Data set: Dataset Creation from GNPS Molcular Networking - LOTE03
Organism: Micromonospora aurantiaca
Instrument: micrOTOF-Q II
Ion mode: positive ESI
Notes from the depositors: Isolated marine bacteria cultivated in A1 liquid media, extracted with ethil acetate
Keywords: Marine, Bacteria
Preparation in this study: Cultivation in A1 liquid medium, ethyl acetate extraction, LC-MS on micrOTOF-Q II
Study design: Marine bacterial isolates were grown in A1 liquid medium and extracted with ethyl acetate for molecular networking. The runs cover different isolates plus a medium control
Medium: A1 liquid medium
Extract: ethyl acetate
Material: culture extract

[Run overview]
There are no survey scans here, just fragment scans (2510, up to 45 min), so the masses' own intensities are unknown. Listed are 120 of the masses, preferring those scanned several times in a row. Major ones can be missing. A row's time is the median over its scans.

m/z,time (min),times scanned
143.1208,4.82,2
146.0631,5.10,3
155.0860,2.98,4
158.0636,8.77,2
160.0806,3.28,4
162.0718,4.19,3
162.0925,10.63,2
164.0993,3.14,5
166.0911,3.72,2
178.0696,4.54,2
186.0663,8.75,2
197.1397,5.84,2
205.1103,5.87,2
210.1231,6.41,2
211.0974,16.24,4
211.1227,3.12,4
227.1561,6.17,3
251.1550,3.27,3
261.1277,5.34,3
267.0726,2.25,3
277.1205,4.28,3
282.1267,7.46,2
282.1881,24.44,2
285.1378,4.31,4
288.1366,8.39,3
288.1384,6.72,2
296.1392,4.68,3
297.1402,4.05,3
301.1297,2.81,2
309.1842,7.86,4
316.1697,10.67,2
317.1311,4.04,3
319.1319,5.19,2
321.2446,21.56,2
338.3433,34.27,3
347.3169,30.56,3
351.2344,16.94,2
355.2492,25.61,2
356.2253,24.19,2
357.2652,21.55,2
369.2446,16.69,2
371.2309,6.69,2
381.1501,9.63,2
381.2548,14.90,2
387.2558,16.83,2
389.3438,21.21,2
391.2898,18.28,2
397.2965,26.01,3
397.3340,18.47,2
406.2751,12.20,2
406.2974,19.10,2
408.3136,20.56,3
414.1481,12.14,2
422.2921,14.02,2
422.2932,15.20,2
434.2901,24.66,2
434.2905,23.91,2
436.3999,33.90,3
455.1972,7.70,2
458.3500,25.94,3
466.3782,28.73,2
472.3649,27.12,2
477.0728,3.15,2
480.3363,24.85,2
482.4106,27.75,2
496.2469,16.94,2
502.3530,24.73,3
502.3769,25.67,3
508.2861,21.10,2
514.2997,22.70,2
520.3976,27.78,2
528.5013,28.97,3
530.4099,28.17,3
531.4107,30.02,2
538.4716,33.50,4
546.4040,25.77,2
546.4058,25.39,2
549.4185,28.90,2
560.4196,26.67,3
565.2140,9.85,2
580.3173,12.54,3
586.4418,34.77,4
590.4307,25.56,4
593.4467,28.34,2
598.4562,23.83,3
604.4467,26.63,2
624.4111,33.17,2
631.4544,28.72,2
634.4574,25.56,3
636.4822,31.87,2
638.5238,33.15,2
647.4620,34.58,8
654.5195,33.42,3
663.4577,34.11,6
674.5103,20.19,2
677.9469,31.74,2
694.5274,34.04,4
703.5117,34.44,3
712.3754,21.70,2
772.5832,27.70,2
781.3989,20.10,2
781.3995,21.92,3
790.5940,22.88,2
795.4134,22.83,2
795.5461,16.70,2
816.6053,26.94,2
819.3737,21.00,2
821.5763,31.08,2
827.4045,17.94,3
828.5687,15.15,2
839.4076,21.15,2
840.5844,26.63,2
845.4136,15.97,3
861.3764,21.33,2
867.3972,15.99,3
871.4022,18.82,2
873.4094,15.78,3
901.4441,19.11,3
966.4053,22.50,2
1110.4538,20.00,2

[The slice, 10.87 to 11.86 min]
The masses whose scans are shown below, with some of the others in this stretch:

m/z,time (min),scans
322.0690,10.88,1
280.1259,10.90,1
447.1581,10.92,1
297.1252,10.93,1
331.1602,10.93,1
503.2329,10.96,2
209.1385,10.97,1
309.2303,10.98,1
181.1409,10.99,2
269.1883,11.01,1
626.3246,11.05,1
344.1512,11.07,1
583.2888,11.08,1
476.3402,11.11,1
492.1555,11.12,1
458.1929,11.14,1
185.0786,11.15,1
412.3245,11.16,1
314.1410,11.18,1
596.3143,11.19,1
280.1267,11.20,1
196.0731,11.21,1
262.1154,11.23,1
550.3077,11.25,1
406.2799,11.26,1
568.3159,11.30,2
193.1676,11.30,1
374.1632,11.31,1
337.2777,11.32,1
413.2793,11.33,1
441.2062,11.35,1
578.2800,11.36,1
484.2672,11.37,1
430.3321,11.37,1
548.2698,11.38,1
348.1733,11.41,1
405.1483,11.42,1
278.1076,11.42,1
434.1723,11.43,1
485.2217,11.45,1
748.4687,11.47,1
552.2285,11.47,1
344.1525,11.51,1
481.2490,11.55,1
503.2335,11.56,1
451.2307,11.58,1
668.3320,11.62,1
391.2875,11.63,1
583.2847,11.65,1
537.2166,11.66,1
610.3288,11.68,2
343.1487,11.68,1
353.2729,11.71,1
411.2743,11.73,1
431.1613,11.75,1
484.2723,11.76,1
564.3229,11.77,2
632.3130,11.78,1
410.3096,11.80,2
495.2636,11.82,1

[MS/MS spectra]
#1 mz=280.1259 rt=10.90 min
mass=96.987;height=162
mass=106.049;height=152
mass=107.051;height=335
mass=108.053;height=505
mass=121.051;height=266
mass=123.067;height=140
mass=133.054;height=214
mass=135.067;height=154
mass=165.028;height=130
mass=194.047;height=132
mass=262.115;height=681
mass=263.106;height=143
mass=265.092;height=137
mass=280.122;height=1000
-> Losses from the precursor: H2O to 262.115. Small ions: 106.049 C3H8NO3+.

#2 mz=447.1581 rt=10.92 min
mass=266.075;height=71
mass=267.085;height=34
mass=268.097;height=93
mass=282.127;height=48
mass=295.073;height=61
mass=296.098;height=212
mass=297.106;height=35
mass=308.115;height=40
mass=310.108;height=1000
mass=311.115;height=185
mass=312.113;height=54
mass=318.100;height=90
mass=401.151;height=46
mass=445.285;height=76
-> Candidate ion formulas, none certain: C17H27N4O8S+ 0.27; C22H27N2O6S+ 0.23; C25H23N2O6+ 0.22.

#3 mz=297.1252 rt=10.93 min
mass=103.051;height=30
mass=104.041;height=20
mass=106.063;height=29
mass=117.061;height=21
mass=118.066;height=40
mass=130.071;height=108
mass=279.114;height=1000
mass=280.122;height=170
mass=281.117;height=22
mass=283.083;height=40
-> Losses from the precursor: H2O to 279.114. Candidate ion formulas, none certain: C14H21N2O3S+ 0.09.

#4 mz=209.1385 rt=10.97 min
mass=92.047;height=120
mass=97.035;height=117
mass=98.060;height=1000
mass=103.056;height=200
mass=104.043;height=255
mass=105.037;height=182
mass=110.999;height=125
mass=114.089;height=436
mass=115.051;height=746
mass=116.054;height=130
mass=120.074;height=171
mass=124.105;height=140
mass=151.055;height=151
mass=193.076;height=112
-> No annotation.

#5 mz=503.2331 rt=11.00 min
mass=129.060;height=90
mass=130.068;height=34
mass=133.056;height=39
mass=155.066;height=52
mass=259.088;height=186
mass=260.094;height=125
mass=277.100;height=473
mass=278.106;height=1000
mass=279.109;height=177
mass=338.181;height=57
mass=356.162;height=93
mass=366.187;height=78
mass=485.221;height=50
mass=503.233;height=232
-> Candidate ion formulas, none certain: C25H35N4O5S+ 0.08.

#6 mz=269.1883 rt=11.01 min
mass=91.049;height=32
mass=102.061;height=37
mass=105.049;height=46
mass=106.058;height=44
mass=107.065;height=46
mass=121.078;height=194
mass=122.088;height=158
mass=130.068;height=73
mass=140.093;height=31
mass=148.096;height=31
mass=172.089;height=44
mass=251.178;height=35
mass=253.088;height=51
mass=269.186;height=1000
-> Losses from the precursor: H2O to 251.178. Small ions: 148.096 C6H14NO3+.

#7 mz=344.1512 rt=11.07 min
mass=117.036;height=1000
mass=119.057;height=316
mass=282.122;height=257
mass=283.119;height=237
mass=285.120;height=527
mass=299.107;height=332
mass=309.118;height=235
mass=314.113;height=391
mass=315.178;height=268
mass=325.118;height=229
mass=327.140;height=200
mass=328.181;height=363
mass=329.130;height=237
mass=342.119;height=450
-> No confident match or formula.

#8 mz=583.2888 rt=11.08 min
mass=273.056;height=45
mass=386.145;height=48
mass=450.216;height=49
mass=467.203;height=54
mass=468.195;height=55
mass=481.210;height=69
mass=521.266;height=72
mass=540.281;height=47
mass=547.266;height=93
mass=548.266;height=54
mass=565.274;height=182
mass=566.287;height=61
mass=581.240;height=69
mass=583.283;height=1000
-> Losses from the precursor: H2O to 565.274, 2 H2O to 547.266, HNCO to 540.281.

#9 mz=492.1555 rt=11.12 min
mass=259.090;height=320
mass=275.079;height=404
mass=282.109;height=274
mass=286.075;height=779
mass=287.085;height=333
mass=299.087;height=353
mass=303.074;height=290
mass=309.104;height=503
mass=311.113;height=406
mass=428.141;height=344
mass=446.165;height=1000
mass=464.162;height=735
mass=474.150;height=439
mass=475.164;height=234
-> Losses from the precursor: CO to 464.162, CH2O2 + H2O to 428.141. Candidate ion formulas, none certain: C20H32NO9P2+ 0.13.

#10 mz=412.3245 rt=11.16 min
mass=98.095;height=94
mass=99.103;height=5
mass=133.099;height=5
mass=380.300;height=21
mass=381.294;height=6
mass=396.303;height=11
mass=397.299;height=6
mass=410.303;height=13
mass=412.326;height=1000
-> Composition C27H42NO2+; not identified further. Estimated probability 0.99.
Peak formulas, by exact mass:
  412.326: precursor
  98.095: C6H12N+

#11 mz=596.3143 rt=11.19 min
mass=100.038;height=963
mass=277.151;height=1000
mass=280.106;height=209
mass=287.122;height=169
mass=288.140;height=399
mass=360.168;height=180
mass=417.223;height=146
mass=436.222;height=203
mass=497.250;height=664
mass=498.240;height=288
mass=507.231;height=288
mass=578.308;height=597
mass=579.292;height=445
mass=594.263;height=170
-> Candidate ion formulas, none certain: C33H46N3O5S+ 0.09.

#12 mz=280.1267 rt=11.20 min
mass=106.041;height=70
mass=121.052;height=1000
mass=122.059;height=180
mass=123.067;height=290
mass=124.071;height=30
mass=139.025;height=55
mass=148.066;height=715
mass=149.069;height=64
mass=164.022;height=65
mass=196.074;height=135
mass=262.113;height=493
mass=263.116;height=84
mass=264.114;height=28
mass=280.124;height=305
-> Likely formula C12H17N5OS ([M+H]+, ion C12H18N5OS+). Estimated probability 0.76.
Peak formulas, by exact mass:
  280.124: precursor
  262.113: C12H16N5S+
  123.067: C5H7N4+
  122.059: C7H8NO+
  121.052: C5H5N4+
Chance of each structure for C12H17N5OS [M+H]+:
  CSc1nc(NCC=C(C)CO)c2c(ncn2C)n1, p=0.13
  other, p=0.87

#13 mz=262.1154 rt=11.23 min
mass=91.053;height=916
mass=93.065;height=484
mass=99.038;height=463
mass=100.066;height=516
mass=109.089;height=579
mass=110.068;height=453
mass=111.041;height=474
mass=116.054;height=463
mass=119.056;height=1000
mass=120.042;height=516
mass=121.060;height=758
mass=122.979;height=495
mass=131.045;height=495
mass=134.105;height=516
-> Tentative composition C12H16N5S+. Another ion of the same compound would help confirm this. Some main peaks are unassigned, so the spectrum may be mixed.

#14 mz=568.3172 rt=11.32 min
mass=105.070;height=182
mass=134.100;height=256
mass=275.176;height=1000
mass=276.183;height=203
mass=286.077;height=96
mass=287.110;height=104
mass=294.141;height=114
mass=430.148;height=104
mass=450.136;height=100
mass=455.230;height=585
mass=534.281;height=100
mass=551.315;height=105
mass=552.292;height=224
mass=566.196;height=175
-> Candidate ion formulas, none certain: C26H50NO10S+ 0.11.

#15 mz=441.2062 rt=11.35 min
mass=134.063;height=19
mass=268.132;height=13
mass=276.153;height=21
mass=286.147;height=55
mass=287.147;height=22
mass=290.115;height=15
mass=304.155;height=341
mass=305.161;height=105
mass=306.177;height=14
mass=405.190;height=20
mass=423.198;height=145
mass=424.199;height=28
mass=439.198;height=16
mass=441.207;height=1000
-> Candidate ion formulas, none certain: C21H33N2O6S+ 0.17.

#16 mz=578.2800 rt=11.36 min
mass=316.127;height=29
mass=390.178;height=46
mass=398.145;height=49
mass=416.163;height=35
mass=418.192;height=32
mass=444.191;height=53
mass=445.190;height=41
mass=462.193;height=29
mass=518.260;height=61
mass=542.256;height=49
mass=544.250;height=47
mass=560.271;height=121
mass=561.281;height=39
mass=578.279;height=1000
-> Losses from the precursor: H2O to 560.271, 2 H2O to 542.256, C2H4O2 to 518.260. Candidate ion formulas, none certain: C26H44NO13+ 0.62. Assuming C26H44NO13+: peaks explained: 560.271 C26H42NO12+, 542.256 C26H40NO11+, 518.260 C24H40NO11+, 462.193 C20H32NO11+, 444.191 C20H30NO10+, 418.192 C15H32NO12+, 390.178 C17H28NO9+, 316.127 C10H22NO10+.

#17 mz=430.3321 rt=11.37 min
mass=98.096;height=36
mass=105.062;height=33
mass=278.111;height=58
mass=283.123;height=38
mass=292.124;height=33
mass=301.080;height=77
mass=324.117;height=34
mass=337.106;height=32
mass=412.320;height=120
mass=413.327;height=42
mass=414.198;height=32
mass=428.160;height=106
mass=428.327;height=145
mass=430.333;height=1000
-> Losses from the precursor: H2O to 412.320. Small ions: 98.096 C6H12N+.

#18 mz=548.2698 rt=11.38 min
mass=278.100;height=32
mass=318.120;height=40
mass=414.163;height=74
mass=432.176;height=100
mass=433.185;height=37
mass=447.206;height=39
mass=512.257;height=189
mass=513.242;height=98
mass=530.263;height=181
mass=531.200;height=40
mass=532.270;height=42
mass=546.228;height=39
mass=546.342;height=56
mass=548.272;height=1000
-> No confident match or formula.

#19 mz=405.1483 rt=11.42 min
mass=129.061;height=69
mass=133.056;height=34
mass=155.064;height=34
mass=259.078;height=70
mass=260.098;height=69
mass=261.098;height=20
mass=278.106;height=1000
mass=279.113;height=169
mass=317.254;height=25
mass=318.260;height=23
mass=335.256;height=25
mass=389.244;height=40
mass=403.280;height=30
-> Candidate ion formulas, none certain: C20H25N2O5S+ 0.18.

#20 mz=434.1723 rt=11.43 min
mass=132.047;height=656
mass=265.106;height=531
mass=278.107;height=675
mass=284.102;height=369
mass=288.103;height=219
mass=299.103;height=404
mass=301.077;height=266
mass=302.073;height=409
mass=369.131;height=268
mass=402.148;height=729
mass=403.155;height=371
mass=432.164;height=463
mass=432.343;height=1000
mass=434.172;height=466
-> Losses from the precursor: CH4O to 402.148.

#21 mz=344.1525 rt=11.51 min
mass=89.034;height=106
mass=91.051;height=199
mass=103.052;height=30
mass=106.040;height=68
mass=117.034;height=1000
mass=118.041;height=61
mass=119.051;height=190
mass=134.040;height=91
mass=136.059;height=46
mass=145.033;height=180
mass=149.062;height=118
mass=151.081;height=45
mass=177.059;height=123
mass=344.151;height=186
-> Likely formula C19H21NO5 ([M+H]+, ion C19H22NO5+). This scan alone may not settle the call. Estimated probability 0.80.
Peak formulas, by exact mass:
  344.151: precursor
  149.062: C9H9O2+
  119.051: C8H7O+
  117.034: C8H5O+
Chance of each structure for C19H21NO5 [M+H]+:
  n-feruloyl-3-methoxytyramine, COc1cc(C=CC(=O)NCCc2ccc(O)c(OC)c2)ccc1O, p=0.25
  COc1cc(C=CC(=O)NCC(OC)c2ccc(O)cc2)ccc1O, p=0.10
  COc1cc(C=CC(=O)NCCc2ccc(O)c(CO)c2)ccc1O, p=0.07
  COc1ccc(C=CC(=O)NCC(OC)c2ccc(O)cc2)cc1O, p=0.05
  other, p=0.53

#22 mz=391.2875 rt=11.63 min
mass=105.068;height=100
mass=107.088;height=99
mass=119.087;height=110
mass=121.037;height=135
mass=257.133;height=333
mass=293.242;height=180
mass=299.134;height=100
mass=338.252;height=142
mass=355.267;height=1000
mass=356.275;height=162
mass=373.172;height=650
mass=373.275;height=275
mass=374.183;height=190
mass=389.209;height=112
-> Tentative composition C24H39O4+.

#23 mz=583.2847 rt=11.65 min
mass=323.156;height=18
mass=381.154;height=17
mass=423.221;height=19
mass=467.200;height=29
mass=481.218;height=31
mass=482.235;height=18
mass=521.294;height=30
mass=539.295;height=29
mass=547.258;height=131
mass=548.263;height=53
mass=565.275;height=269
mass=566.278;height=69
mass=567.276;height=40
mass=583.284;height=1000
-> Losses from the precursor: H2O to 565.275, 2 H2O to 547.258, CO2 to 539.295. Candidate ion formulas, none certain: C33H44O7P+ 0.56; C35H39N2O6+ 0.18. Assuming C33H44O7P+: assigned product ions: 565.275 C33H42O6P+, 547.258 C33H40O5P+, 467.200 C27H32O5P+.

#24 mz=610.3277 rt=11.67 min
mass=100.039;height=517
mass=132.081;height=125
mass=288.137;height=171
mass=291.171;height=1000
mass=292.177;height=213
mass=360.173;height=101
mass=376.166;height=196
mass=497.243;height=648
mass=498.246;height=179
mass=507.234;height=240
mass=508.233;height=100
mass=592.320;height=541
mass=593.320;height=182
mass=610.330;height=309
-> Losses from the precursor: H2O to 592.320. Candidate ion formulas, none certain: C28H52NO11S+ 0.48; C37H44N3O5+ 0.08.

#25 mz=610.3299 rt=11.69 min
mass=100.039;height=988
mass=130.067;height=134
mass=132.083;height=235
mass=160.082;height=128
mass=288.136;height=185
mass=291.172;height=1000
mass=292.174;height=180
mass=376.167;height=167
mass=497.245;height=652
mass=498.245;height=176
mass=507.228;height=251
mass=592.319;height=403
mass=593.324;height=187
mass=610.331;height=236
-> Losses from the precursor: H2O to 592.319. Candidate ion formulas, none certain: C28H52NO11S+ 0.15.

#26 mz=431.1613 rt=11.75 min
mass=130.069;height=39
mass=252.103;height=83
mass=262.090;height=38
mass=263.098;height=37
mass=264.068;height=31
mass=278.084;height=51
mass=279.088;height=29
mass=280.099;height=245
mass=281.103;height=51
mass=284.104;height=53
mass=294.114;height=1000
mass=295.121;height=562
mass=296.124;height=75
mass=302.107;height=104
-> Candidate ion formulas, none certain: C23H24N2NaO5+ 0.15.

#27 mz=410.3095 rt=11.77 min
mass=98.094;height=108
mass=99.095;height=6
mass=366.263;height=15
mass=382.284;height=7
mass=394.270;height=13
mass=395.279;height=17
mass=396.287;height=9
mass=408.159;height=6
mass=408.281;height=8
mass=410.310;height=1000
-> Likely formula C27H39NO2 ([M+H]+, ion C27H40NO2+).

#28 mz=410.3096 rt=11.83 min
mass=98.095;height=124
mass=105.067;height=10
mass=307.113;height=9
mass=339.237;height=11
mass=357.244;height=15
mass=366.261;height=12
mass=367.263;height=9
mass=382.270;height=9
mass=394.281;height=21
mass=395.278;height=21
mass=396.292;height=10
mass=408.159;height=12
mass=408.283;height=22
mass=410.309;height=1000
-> Tentative composition C27H40NO2+. This scan alone may not settle the call.

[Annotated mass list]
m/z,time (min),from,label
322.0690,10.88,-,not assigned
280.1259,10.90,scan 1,not assigned
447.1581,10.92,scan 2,not assigned
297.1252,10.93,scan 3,not assigned
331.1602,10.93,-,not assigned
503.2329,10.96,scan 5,not assigned
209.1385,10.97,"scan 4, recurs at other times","not assigned (perhaps background, or a peak's tail)"
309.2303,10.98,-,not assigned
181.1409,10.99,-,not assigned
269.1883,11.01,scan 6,not assigned
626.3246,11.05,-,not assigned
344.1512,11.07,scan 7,not assigned
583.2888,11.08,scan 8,not assigned
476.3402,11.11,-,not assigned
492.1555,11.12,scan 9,not assigned
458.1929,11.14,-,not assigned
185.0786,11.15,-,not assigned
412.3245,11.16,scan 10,C27H42NO2+
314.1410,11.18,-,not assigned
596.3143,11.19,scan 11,not assigned
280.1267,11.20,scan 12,probably C12H17N5OS [M+H]+
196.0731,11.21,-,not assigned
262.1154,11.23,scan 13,tentatively C12H16N5S+ (the spectrum may be mixed)
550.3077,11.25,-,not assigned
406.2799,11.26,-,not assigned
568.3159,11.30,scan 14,not assigned
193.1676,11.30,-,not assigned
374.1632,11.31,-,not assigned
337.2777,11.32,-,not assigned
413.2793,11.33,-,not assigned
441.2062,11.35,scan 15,not assigned
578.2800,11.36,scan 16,not assigned
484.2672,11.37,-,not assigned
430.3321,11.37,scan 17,not assigned
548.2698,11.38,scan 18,not assigned
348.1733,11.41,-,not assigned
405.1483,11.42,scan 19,not assigned
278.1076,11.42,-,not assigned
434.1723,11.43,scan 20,not assigned
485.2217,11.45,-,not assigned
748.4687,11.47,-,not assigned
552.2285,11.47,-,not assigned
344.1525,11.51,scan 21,probably C19H21NO5 [M+H]+
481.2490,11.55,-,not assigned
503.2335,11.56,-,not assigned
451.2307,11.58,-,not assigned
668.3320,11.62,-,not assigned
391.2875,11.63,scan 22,tentatively C24H39O4+
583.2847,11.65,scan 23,not assigned
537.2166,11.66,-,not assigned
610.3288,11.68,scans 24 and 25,not assigned
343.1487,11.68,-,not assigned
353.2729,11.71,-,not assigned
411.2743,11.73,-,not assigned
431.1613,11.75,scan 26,not assigned
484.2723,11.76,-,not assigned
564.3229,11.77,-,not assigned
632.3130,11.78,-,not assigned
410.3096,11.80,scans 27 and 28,probably C27H39NO2 [M+H]+
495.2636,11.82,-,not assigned